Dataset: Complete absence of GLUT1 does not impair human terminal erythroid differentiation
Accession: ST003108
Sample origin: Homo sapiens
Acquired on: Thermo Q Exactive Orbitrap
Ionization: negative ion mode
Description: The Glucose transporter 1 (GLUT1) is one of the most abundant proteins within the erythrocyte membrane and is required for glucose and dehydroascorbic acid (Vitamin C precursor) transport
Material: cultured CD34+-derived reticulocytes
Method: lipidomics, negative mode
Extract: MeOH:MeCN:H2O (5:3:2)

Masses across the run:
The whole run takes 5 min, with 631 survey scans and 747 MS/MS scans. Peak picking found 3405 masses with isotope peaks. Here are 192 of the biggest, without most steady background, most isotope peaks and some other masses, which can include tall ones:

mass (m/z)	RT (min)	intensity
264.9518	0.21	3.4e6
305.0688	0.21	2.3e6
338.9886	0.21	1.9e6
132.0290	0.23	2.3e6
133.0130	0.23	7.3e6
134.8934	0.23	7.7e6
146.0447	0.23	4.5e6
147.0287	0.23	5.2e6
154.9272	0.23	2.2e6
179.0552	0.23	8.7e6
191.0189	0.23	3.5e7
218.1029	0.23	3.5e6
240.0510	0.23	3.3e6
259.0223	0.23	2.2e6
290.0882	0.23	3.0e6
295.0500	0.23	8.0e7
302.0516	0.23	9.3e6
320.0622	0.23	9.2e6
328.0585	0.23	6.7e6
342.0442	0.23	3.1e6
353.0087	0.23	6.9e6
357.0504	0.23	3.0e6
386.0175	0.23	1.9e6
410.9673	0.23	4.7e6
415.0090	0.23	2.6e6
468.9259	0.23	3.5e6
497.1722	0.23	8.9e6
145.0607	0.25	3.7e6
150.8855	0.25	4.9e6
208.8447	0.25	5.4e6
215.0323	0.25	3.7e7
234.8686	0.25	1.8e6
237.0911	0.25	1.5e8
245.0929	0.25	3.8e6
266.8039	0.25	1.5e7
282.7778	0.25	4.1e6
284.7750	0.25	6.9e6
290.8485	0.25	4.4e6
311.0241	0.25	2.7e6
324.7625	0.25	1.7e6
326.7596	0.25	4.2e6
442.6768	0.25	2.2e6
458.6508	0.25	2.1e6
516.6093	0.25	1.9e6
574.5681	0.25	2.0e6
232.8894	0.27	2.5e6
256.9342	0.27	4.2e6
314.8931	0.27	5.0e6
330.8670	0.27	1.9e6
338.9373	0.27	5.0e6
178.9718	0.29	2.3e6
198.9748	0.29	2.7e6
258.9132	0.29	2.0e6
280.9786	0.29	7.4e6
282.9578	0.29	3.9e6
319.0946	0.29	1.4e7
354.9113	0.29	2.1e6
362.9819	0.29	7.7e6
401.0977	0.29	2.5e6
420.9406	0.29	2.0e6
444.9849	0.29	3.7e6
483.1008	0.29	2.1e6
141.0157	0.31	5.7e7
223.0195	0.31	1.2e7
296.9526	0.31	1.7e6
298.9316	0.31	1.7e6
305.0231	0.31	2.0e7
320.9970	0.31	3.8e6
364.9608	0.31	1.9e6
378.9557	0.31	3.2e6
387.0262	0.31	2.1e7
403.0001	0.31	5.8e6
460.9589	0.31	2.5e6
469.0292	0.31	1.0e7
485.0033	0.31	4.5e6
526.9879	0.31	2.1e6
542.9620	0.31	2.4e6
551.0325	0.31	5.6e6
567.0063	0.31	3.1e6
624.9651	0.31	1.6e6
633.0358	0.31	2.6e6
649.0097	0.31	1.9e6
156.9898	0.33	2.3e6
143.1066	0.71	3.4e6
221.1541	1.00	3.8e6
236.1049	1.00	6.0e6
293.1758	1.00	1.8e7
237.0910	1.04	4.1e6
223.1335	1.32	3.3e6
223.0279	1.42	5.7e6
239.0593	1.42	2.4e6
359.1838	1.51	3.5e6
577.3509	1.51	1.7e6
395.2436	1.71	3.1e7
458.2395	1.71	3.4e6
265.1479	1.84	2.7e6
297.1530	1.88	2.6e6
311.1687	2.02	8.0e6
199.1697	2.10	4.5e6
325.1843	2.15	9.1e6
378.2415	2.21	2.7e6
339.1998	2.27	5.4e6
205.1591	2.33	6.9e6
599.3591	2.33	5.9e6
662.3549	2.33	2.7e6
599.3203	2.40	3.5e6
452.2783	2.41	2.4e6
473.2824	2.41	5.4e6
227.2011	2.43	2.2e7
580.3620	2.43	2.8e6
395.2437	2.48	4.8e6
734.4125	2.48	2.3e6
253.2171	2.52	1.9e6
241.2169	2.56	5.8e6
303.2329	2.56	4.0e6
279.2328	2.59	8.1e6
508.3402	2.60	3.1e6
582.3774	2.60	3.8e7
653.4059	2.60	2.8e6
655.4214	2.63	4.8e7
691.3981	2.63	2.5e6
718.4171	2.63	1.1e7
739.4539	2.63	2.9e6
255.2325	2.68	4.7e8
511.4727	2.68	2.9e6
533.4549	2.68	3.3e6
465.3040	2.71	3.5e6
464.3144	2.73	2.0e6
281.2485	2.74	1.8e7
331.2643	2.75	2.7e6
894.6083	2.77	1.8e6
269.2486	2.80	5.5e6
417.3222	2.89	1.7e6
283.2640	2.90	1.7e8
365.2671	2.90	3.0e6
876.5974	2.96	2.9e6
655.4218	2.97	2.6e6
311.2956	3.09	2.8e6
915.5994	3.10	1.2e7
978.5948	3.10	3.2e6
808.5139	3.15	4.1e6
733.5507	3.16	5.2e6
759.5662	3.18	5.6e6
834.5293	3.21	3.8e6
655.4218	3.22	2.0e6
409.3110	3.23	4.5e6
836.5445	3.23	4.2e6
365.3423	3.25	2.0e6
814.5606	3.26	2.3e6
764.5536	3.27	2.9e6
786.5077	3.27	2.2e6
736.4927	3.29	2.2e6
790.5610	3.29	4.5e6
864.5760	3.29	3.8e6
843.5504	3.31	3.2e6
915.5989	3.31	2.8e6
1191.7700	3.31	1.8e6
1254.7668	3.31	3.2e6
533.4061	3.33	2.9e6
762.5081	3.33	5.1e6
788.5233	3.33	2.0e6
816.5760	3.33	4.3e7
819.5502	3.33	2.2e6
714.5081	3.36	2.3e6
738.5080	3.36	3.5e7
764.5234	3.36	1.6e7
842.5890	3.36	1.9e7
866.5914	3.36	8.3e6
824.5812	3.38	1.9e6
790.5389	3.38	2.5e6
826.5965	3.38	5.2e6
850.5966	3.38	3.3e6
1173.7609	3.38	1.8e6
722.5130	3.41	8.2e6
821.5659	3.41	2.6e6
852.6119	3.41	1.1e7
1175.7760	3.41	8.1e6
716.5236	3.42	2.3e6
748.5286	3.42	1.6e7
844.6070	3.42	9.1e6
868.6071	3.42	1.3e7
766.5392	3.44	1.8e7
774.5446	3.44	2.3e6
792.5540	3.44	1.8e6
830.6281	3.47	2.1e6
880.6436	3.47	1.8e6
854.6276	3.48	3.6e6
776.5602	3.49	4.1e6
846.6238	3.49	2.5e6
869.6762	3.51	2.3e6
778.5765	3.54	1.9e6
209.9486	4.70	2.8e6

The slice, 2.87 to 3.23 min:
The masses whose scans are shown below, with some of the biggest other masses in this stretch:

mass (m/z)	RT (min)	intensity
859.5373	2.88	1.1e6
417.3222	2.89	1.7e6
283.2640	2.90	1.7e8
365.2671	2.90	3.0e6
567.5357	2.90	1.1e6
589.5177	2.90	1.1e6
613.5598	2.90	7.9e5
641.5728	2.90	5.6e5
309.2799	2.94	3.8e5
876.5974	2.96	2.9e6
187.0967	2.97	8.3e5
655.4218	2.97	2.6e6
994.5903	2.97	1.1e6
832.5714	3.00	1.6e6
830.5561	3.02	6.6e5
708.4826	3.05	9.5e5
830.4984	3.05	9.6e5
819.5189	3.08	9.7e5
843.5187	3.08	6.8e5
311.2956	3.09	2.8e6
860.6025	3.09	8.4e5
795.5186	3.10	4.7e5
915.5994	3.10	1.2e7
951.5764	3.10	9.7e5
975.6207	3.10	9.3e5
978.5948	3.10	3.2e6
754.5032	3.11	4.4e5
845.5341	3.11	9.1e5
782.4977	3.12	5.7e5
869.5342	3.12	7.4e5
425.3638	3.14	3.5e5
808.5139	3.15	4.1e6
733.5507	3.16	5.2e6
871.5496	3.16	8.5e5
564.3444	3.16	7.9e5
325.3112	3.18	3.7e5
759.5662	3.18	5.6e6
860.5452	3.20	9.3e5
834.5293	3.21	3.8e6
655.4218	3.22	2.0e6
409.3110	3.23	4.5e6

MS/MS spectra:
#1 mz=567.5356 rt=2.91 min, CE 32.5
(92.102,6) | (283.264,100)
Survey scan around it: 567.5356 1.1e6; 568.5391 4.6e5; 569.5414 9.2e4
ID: The ion is C36H71O4-.

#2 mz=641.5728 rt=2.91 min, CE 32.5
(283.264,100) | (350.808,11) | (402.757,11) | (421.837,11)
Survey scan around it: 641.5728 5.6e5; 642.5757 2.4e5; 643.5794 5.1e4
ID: The ion is C39H77O6-.

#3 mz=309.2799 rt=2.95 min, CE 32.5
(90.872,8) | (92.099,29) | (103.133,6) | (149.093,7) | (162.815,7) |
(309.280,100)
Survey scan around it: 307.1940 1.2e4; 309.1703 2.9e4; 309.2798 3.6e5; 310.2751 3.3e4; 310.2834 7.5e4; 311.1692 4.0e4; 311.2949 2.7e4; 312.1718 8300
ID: The ion is C20H37O2-.

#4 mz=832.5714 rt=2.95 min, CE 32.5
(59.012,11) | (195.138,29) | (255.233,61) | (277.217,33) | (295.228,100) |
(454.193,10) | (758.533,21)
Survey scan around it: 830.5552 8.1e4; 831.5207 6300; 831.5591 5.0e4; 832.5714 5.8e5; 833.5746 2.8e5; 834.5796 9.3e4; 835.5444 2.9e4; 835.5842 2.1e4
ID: A weak lead: PC 34:2;O, C42H80NO9P, [M+CH3COO]-. Estimated probability 0.61.
Peak formulas, by exact mass: 195.138 C12H19O2-; 255.233 C16H31O2-; 758.533 C41H77NO9P- loss of C3H6O2

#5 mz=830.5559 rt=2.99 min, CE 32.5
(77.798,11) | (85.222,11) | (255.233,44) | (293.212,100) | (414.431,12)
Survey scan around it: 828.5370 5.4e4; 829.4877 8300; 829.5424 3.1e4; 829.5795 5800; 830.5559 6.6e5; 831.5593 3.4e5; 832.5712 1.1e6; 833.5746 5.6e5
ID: Ion formula probably C44H81NO11P-.

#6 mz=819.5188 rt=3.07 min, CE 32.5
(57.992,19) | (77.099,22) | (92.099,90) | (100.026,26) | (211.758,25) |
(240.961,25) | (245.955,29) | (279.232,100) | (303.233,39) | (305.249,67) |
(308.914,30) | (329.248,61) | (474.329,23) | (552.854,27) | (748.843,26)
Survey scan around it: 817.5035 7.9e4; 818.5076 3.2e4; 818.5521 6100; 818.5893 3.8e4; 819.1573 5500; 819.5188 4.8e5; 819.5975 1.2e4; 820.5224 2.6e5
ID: Ion formula probably C46H76O10P-.

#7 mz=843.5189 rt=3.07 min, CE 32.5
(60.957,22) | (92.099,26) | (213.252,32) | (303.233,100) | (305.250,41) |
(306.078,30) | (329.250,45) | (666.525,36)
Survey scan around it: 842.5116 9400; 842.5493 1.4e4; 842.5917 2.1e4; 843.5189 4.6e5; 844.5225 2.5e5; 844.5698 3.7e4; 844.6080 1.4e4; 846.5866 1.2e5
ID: Ion formula probably C48H76O10P-.

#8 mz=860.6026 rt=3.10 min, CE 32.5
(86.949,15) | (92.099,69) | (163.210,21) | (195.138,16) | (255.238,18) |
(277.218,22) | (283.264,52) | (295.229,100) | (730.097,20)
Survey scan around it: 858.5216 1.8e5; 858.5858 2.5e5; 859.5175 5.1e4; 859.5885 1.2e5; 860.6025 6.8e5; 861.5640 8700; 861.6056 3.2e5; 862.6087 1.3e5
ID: The ion is C46H87NO11P-. A better scan would help confirm this.

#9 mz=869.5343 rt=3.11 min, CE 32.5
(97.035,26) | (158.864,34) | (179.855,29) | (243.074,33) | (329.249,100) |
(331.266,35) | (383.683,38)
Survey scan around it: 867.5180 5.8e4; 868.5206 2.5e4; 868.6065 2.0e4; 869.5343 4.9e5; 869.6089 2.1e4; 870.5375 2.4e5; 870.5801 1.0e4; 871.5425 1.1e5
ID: Ion formula probably C50H78O10P-. A better scan would help confirm this.

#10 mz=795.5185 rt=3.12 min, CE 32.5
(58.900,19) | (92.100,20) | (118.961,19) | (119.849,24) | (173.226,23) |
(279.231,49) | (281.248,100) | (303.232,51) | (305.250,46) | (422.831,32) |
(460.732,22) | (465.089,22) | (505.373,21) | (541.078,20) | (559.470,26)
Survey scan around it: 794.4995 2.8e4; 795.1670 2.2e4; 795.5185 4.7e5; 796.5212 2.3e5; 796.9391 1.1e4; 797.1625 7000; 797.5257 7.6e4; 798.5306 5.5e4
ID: Ion formula probably C44H76O10P-.

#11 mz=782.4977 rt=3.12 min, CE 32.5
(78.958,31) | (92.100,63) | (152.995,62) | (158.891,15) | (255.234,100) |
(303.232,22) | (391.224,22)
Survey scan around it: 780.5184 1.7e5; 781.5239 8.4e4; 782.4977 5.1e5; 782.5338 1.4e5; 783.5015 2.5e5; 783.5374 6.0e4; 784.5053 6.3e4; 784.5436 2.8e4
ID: Ion formula probably C42H73NO10P-. Another ion of the same compound would help confirm this.

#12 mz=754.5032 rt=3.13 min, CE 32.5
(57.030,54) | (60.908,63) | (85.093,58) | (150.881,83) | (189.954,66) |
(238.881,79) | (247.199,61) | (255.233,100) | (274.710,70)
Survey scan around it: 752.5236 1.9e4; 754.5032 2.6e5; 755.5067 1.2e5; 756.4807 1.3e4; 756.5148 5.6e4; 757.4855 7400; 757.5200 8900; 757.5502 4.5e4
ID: Ion formula probably C41H73NO9P-. Much of the strong signal is not assigned to this ion.

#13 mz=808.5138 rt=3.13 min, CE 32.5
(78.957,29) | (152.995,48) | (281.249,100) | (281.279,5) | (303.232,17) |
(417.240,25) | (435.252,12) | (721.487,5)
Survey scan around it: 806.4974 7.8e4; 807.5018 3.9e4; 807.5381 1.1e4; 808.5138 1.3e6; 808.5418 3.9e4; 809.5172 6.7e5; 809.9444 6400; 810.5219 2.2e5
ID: The ion is C44H75NO10P-.

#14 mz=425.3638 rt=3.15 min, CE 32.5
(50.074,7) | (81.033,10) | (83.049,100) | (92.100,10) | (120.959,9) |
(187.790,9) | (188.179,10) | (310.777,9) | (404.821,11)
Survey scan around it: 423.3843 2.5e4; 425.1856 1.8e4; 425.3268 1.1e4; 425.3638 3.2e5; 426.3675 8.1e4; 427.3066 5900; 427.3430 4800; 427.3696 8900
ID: Ion formula probably C26H49O4-. A better scan would help confirm this.

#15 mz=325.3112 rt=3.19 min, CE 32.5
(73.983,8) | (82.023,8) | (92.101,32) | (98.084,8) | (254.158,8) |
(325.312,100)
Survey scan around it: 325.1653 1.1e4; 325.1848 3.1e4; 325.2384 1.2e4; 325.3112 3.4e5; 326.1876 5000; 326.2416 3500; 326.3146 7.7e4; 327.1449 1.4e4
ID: Ion formula probably C21H41O2-.

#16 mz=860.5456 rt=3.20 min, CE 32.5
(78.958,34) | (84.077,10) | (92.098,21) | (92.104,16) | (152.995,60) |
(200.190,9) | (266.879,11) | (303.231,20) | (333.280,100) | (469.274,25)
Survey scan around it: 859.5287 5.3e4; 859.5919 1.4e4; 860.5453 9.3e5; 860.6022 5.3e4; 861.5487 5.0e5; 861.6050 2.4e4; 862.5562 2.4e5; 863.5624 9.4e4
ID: The ion is C48H79NO10P-.

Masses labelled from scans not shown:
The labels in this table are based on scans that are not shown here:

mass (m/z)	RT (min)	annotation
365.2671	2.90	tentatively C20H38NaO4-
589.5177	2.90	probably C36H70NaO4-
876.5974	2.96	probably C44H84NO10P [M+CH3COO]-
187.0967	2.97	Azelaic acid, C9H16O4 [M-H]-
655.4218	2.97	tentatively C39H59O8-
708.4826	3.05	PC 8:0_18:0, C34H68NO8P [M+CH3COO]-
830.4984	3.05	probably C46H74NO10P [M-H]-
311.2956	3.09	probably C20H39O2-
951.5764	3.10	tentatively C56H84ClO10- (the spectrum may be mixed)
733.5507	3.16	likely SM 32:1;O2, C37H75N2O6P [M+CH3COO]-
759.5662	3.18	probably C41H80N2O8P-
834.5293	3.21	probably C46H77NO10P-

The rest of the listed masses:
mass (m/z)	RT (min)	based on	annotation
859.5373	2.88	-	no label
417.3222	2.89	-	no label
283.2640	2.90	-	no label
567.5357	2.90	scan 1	probably C36H71O4-
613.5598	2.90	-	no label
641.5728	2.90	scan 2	probably C39H77O6-
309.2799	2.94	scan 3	probably C20H37O2-
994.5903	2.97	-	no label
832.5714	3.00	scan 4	tentatively PC 34:2;O, C42H80NO9P [M+CH3COO]-
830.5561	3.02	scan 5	tentatively C44H81NO11P-
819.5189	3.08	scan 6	tentatively C46H76O10P-
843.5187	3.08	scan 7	tentatively C48H76O10P-
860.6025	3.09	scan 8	probably C46H87NO11P-
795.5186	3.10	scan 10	tentatively C44H76O10P-
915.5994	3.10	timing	probably [M-H]- of the molecule that gives 951.5764 (tentatively C56H84O10)
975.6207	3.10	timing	probably [M+CH3COO]- of the molecule that gives 951.5764 (tentatively C56H84O10)
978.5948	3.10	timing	probably [M+NO3]- of the molecule that gives 951.5764 (tentatively C56H84O10)
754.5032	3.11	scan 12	tentatively C41H73NO9P- (the spectrum may be mixed)
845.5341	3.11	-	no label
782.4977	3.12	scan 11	tentatively C42H73NO10P-
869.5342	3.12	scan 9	tentatively C50H78O10P-
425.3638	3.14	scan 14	tentatively C26H49O4-
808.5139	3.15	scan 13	probably C44H75NO10P-
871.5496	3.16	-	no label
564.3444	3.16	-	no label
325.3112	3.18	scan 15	tentatively C21H41O2-
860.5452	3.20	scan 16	probably C48H79NO10P-
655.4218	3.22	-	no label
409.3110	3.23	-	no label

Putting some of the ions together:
- At 3.10 min, 4 masses probably come from one molecule, C56H84O10: 951.5764 [M+Cl]-, 915.5994 [M-H]-, 975.6207 [M+CH3COO]- and 978.5948 [M+NO3]-.